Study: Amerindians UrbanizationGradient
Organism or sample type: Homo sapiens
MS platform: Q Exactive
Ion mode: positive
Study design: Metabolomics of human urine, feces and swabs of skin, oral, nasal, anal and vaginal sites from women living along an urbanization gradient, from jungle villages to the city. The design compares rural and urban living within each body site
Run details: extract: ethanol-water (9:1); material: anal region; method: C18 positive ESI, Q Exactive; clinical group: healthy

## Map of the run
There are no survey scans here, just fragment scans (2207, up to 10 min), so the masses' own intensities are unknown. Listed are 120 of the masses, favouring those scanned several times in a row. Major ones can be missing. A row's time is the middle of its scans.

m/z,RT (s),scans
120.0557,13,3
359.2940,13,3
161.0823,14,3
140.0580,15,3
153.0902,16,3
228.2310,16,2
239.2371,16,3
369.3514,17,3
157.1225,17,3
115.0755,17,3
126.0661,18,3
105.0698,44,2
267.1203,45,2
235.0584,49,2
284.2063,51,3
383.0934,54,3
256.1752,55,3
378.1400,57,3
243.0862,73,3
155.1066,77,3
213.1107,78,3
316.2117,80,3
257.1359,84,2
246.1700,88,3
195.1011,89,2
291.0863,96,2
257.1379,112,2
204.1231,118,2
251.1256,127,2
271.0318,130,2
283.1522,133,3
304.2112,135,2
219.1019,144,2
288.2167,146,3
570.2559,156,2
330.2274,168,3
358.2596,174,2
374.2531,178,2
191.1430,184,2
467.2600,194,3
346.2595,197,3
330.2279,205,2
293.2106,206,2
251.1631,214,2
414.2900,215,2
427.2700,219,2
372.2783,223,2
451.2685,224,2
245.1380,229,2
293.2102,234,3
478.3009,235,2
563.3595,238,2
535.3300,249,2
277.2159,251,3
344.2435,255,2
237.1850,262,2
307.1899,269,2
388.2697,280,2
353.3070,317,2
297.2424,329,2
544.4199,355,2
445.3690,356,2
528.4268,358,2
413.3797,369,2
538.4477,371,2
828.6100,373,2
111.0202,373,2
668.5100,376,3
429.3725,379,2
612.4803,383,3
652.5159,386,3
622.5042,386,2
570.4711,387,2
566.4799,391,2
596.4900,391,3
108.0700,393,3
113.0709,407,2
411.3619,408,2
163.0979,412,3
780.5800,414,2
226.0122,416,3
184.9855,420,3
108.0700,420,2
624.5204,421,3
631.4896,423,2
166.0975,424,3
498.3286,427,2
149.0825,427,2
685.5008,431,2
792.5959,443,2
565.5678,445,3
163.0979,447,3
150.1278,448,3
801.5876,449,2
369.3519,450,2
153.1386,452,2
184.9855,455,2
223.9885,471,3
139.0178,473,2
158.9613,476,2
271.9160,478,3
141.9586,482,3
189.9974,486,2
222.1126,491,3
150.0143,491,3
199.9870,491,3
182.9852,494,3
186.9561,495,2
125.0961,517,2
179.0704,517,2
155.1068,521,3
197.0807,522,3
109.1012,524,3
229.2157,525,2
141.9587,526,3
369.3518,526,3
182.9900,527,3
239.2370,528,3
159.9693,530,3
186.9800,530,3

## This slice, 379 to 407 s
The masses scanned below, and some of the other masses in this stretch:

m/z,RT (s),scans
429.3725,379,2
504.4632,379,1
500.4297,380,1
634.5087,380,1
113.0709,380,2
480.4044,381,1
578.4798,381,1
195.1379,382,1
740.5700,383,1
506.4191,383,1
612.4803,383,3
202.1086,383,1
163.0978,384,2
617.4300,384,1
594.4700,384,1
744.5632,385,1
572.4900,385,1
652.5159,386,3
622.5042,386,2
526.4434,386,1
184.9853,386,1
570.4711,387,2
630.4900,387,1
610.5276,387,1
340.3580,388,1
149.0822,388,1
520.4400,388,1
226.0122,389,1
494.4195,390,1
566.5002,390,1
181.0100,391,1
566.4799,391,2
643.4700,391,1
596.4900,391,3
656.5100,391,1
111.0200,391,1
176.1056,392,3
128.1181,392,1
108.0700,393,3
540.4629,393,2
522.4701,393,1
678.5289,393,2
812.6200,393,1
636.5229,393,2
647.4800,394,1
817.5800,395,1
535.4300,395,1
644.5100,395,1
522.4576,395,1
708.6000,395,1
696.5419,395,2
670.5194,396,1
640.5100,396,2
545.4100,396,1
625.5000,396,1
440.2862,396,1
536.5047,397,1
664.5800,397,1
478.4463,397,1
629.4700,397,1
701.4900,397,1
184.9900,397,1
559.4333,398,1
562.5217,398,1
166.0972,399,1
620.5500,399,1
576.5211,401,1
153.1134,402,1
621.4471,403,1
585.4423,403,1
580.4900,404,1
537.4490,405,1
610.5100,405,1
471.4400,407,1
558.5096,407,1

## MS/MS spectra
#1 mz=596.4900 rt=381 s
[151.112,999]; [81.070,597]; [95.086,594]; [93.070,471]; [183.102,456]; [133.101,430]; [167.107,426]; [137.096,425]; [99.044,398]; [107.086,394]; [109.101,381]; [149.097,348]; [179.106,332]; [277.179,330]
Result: Ion C35H66NO6+, likely [M+NH4]+ of C35H62O6; structure open. A better scan would help confirm this. (p = 0.84).
Peaks:
- 81.070 C6H9+
- 93.070 C7H9+
- 95.086 C7H11+
- 99.044 C5H7O2+
- 107.086 C8H11+
- 109.101 C8H13+
- 137.096 C9H13O+
- 149.097 C10H13O+
- 151.112 C10H15O+
- 167.107 C10H15O2+
- 179.106 C11H15O2+
- 183.102 C10H15O3+
- 277.179 C17H25O3+

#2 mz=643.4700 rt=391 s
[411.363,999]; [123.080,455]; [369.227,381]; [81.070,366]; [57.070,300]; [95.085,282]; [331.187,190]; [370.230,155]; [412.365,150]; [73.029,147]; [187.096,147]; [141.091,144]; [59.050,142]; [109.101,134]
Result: Ranked ion formulas (unconfirmed): C38H63N2O6+ 0.11. By mass alone: 109.101 C8H13+, 95.085 C7H11+, 81.070 C6H9+, 73.029 C3H5O2+, 59.050 C3H7O+, 57.070 C4H9+.

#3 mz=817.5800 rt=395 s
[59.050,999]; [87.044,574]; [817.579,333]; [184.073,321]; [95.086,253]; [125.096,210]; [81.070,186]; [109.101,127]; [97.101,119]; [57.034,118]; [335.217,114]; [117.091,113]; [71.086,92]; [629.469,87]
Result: By mass alone: 109.101 C8H13+, 97.101 C7H13+, 95.086 C7H11+, 87.044 C4H7O2+, 81.070 C6H9+, 71.086 C5H11+, 59.050 C3H7O+, 57.034 C3H5O+.

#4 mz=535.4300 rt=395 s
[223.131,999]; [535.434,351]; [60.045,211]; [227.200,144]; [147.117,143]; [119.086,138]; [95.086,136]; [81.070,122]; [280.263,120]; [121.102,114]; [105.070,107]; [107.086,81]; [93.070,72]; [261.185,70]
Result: By mass alone: 147.117 C11H15+, 119.086 C9H11+, 107.086 C8H11+, 105.070 C8H9+, 95.086 C7H11+, 93.070 C7H9+, 81.070 C6H9+, 60.045 C2H6NO+.

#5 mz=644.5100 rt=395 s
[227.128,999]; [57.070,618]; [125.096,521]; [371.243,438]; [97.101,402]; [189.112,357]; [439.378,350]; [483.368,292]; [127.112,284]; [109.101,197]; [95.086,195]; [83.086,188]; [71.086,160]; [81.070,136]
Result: Ion C36H70NO8+, likely [M+NH4]+ of C36H66O8; structure open. (p = 1.00). Likely class: Glycerolipids.
Peaks:
- 57.070 C4H9+
- 71.086 C5H11+
- 81.070 C6H9+
- 83.086 C6H11+
- 95.086 C7H11+
- 97.101 C7H13+
- 109.101 C8H13+
- 127.112 C8H15O+
- 189.112 C9H17O4+
- 227.128 C12H19O4+
- 371.243 C20H35O6+
- 439.378 C27H51O4+
- 483.368 C28H51O6+

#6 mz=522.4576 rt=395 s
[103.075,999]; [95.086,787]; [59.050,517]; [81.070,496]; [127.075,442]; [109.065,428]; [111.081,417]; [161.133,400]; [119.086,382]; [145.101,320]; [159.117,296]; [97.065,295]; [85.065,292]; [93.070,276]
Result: By mass alone: 161.133 C12H17+, 159.117 C12H15+, 145.101 C11H13+, 119.086 C9H11+, 95.086 C7H11+, 93.070 C7H9+, 81.070 C6H9+, 59.050 C3H7O+.

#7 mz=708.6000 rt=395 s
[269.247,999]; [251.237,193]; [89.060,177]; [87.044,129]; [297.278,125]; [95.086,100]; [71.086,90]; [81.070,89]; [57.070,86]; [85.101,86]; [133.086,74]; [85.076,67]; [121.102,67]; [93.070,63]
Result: Ranked ion formulas (unconfirmed): C39H82NO9+ 0.21. By mass alone: 95.086 C7H11+, 93.070 C7H9+, 89.060 C4H9O2+, 87.044 C4H7O2+, 85.101 C6H13+, 85.076 C4H9N2+, 81.070 C6H9+, 71.086 C5H11+, 57.070 C4H9+.

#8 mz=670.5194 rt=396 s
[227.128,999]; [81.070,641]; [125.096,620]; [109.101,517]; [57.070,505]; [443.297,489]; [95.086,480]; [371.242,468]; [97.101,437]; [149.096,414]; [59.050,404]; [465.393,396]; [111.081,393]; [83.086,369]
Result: By mass alone: 109.101 C8H13+, 97.101 C7H13+, 95.086 C7H11+, 83.086 C6H11+, 81.070 C6H9+, 59.050 C3H7O+, 57.070 C4H9+.

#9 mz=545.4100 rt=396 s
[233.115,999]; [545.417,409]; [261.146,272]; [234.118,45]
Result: Ranked ion formulas (unconfirmed): C32H59NaO3P+ 0.22.

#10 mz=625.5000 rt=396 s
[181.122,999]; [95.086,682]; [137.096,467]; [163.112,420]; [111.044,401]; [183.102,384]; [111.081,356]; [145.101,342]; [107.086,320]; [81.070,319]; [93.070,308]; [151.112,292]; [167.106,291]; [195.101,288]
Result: Ranked ion formulas (unconfirmed): C37H69O7+ 0.24. By mass alone: 145.101 C11H13+, 107.086 C8H11+, 95.086 C7H11+, 93.070 C7H9+, 81.070 C6H9+.

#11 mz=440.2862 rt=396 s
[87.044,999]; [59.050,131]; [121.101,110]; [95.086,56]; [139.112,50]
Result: Ranked ion formulas (unconfirmed): C20H42NO9+ 0.53. If right, neutral C20H38O9, [M+NH4]+. Under C20H42NO9+: fragment formulas: 139.112 C9H15O+, 95.086 C7H11+, 87.044 C4H7O2+, 59.050 C3H7O+.

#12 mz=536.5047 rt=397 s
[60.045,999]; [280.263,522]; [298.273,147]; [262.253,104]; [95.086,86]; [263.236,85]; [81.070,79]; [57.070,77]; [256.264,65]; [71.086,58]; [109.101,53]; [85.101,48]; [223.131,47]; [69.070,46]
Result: Ion formula C34H66NO3+; adduct and structure open. (p = 1.00).
Peaks:
- 57.070 C4H9+
- 60.045 C2H6NO+
- 69.070 C5H9+
- 71.086 C5H11+
- 81.070 C6H9+
- 85.101 C6H13+
- 95.086 C7H11+
- 109.101 C8H13+
- 256.264 C16H34NO+
- 262.253 C18H32N+
- 263.236 C18H31O+
- 280.263 C18H34NO+
- 298.273 C18H36NO2+

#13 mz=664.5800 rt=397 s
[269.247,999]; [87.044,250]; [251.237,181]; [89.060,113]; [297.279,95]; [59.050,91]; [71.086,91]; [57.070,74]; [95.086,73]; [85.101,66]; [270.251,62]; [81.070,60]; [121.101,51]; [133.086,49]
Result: By mass alone: 95.086 C7H11+, 89.060 C4H9O2+, 87.044 C4H7O2+, 85.101 C6H13+, 81.070 C6H9+, 71.086 C5H11+, 59.050 C3H7O+, 57.070 C4H9+.

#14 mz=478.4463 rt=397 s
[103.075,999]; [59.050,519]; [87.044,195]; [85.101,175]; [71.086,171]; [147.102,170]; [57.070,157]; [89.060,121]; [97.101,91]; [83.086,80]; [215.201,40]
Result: By mass alone: 97.101 C7H13+, 89.060 C4H9O2+, 87.044 C4H7O2+, 85.101 C6H13+, 83.086 C6H11+, 71.086 C5H11+, 59.050 C3H7O+, 57.070 C4H9+.

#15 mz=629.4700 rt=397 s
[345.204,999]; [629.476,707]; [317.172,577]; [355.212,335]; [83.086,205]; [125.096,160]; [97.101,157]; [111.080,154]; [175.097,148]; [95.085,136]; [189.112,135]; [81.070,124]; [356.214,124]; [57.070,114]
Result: By mass alone: 97.101 C7H13+, 95.085 C7H11+, 83.086 C6H11+, 81.070 C6H9+, 57.070 C4H9+.

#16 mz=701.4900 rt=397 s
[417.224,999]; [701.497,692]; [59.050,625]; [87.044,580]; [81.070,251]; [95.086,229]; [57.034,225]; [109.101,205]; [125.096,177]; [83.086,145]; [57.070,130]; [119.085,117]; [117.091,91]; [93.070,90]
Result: By mass alone: 119.085 C9H11+, 109.101 C8H13+, 95.086 C7H11+, 93.070 C7H9+, 87.044 C4H7O2+, 83.086 C6H11+, 81.070 C6H9+, 59.050 C3H7O+, 57.070 C4H9+, 57.034 C3H5O+.

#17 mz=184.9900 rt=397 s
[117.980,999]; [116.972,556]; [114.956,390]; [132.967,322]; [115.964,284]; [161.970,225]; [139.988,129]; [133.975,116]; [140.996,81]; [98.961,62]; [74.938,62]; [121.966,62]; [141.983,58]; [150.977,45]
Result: Reads as inorganic or metal-containing ion. (p = 0.80)

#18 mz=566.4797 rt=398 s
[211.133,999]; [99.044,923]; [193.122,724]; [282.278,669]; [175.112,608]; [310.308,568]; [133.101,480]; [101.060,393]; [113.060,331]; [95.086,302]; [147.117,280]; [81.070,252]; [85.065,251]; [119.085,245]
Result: By mass alone: 147.117 C11H15+, 119.085 C9H11+, 95.086 C7H11+, 81.070 C6H9+.

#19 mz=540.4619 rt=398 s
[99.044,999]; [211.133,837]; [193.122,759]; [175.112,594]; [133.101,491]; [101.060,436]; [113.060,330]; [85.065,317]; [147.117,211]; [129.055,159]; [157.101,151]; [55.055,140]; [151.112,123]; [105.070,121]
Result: Tentative composition C32H62NO5+. (p = 0.58).
Peaks:
- 55.055 C4H7+
- 85.065 C5H9O+
- 99.044 C5H7O2+
- 101.060 C5H9O2+
- 105.070 C8H9+
- 113.060 C6H9O2+
- 129.055 C6H9O3+
- 147.117 C11H15+
- 151.112 C10H15O+
- 157.101 C12H13+
- 175.112 C12H15O+
- 193.122 C12H17O2+
- 211.133 C12H19O3+

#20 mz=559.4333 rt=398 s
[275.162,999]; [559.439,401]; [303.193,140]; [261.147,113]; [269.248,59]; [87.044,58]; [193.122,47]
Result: Tentative composition C33H60NaO5+. (p = 0.77).
Peaks:
- 87.044 C4H7O2+
- 193.122 C12H17O2+
- 261.147 C14H22NaO3+
- 269.248 C17H33O2+
- 275.162 C15H24NaO3+
- 303.193 C17H28NaO3+
- 559.439 precursor

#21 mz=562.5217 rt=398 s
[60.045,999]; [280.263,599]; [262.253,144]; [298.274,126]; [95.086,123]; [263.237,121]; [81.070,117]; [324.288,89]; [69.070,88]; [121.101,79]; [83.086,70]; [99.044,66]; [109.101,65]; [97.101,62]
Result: A weak lead: Cer 36:2;O3, C36H69NO4, [M+H-H2O]+. (p = 0.54).
Peaks:
- 60.045 C2H6NO+
- 69.070 C5H9+
- 81.070 C6H9+
- 83.086 C6H11+
- 95.086 C7H11+
- 97.101 C7H13+
- 99.044 C5H7O2+
- 109.101 C8H13+
- 262.253 C18H32N+
- 263.237 C18H31O+
- 280.263 C18H34NO+
- 298.274 C18H36NO2+
- 324.288 C20H38NO2+

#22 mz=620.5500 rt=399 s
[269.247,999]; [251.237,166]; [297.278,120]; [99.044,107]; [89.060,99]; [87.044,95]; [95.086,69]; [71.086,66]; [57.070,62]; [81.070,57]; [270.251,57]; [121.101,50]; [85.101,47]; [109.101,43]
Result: By mass alone: 95.086 C7H11+, 89.060 C4H9O2+, 87.044 C4H7O2+, 81.070 C6H9+, 71.086 C5H11+, 57.070 C4H9+.

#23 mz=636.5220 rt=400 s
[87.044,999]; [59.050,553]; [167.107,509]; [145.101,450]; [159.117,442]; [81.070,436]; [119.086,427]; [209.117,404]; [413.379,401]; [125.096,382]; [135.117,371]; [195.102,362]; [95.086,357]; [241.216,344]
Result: Tentative composition C38H70NO6+. A better scan would help confirm this. (p = 0.62).
Peaks:
- 59.050 C3H7O+
- 81.070 C6H9+
- 87.044 C4H7O2+
- 95.086 C7H11+
- 119.086 C9H11+
- 135.117 C10H15+
- 145.101 C11H13+
- 159.117 C12H15+
- 167.107 C10H15O2+
- 195.102 C11H15O3+
- 209.117 C12H17O3+
- 241.216 C15H29O2+
- 413.379 C29H49O+

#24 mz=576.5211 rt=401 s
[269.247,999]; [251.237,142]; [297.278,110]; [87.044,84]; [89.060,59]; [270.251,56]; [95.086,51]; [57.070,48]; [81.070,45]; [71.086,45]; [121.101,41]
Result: Ranked ion formulas (unconfirmed): C33H70NO6+ 0.62. If right, neutral C33H66O6, [M+NH4]+. Under C33H70NO6+: fragments: 297.278 C19H37O2+, 269.247 C17H33O2+, 251.237 C17H31O+, 95.086 C7H11+, 87.044 C4H7O2+, 81.070 C6H9+, 71.086 C5H11+, 57.070 C4H9+.

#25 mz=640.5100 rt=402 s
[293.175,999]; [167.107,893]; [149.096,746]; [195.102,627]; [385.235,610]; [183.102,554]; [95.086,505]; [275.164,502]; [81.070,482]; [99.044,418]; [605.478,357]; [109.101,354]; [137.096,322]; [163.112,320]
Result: Tentative composition C37H70NO7+. A better scan would help confirm this. (p = 0.60).
Peaks:
- 81.070 C6H9+
- 95.086 C7H11+
- 99.044 C5H7O2+
- 109.101 C8H13+
- 137.096 C9H13O+
- 149.096 C10H13O+
- 163.112 C11H15O+
- 167.107 C10H15O2+
- 183.102 C10H15O3+
- 195.102 C11H15O3+
- 275.164 C17H23O3+
- 293.175 C17H25O4+
- 605.478 C37H65O6+ (H2O + NH3 lost)

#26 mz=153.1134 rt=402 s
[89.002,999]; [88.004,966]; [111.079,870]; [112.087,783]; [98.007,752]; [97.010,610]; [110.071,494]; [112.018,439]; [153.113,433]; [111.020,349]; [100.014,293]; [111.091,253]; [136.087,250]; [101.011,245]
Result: Tentative composition C7H13N4+. Some main peaks are unassigned, so the spectrum may be mixed.

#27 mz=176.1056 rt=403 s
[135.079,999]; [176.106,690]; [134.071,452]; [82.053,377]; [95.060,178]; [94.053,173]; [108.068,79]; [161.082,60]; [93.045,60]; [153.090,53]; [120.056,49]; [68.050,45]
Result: Tentative composition C9H15NNaO+. This ion alone may not settle the call.

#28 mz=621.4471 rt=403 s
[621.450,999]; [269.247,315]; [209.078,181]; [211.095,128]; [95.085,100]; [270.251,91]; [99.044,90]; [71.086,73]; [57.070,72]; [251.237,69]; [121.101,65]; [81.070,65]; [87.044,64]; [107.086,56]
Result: Tentative composition C38H62NaO5+. This ion alone may not settle the call. (p = 0.69).
Peaks:
- 57.070 C4H9+
- 71.086 C5H11+
- 81.070 C6H9+
- 87.044 C4H7O2+
- 95.085 C7H11+
- 99.044 C5H7O2+
- 107.086 C8H11+
- 209.078 C9H14NaO4+
- 211.095 C9H16NaO4+
- 251.237 C17H31O+
- 269.247 C17H33O2+
- 621.450 precursor

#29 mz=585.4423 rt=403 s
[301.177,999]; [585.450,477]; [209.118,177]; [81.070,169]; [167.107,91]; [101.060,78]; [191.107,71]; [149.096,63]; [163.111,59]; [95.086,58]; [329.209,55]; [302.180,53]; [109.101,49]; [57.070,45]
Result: By mass alone: 149.096 C10H13O+, 101.060 C5H9O2+, 95.086 C7H11+, 81.070 C6H9+.

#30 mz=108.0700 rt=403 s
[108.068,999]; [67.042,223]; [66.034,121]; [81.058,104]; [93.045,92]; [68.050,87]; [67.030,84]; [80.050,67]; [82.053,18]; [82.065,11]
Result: By mass alone: 93.045 C5H5N2+, 80.050 C5H6N+, 68.050 C4H6N+, 67.030 C3H3N2+, 66.034 C4H4N+.

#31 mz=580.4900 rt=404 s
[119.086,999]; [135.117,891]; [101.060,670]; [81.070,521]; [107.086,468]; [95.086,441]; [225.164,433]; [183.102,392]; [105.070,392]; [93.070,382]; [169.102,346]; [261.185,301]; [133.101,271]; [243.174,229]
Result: Tentative composition C33H67NNaO5+. This ion alone may not settle the call. (p = 0.70).
Peaks:
- 81.070 C6H9+
- 93.070 C7H9+
- 95.086 C7H11+
- 101.060 C5H9O2+
- 105.070 C8H9+
- 107.086 C8H11+
- 119.086 C9H11+
- 135.117 C10H15+
- 169.102 C13H13+
- 183.102 C10H15O3+
- 225.164 C17H21+
- 243.174 C17H23O+
- 261.185 C17H25O2+

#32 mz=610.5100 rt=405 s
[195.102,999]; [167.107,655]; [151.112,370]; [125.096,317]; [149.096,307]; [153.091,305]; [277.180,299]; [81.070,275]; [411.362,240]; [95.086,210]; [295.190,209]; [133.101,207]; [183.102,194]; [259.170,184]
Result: By mass alone: 151.112 C10H15O+, 95.086 C7H11+, 81.070 C6H9+.

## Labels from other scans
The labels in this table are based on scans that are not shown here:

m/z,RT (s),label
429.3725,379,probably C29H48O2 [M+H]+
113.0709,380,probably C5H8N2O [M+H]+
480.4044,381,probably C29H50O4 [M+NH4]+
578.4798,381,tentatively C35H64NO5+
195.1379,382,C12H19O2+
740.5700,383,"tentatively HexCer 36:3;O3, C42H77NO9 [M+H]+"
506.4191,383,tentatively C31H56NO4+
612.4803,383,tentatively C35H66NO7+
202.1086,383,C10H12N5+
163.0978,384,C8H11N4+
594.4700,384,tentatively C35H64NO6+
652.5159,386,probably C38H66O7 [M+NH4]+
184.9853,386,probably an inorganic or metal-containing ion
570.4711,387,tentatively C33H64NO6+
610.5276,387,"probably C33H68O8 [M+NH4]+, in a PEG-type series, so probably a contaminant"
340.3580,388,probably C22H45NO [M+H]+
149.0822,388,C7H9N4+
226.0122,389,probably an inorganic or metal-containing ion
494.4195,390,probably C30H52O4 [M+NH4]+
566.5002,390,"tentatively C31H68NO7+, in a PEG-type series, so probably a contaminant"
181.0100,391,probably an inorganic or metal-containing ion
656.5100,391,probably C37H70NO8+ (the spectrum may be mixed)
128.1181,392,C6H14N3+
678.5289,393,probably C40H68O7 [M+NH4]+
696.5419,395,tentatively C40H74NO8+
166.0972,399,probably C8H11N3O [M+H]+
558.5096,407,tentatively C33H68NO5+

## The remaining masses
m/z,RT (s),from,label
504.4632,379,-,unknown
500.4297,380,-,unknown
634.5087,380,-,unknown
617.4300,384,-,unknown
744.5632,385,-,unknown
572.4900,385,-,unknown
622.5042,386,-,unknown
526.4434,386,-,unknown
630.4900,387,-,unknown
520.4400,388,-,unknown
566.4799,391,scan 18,unknown
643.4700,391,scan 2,unknown
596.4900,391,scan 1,probably C35H62O6 [M+NH4]+
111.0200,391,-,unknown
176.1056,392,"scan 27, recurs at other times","tentatively C9H15NNaO+ (perhaps background, or a peak's tail)"
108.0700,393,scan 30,unknown
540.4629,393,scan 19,tentatively C32H62NO5+
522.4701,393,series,"likely an ethoxylated polymer, one of a series 44.026 Da apart in neutral mass"
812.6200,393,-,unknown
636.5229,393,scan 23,tentatively C38H70NO6+
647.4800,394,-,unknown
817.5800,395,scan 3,unknown
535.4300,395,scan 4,unknown
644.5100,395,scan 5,probably C36H66O8 [M+NH4]+
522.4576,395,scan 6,unknown
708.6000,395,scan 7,unknown
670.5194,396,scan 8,unknown
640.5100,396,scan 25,tentatively C37H70NO7+
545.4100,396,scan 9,unknown
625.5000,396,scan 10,unknown
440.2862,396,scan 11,unknown
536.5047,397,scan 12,C34H66NO3+
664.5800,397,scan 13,unknown
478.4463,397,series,"likely an ethoxylated polymer, one of a series 44.026 Da apart in neutral mass"
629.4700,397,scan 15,unknown
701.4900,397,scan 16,unknown
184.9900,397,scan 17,probably an inorganic or metal-containing ion
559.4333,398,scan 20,tentatively C33H60NaO5+
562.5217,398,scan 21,"tentatively Cer 36:2;O3, C36H69NO4 [M+H-H2O]+"
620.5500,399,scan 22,unknown
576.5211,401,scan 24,unknown
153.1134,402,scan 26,tentatively C7H13N4+ (the spectrum may be mixed)
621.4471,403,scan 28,tentatively C38H62NaO5+
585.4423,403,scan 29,unknown
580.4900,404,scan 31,tentatively C33H67NNaO5+
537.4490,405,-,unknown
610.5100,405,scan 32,unknown
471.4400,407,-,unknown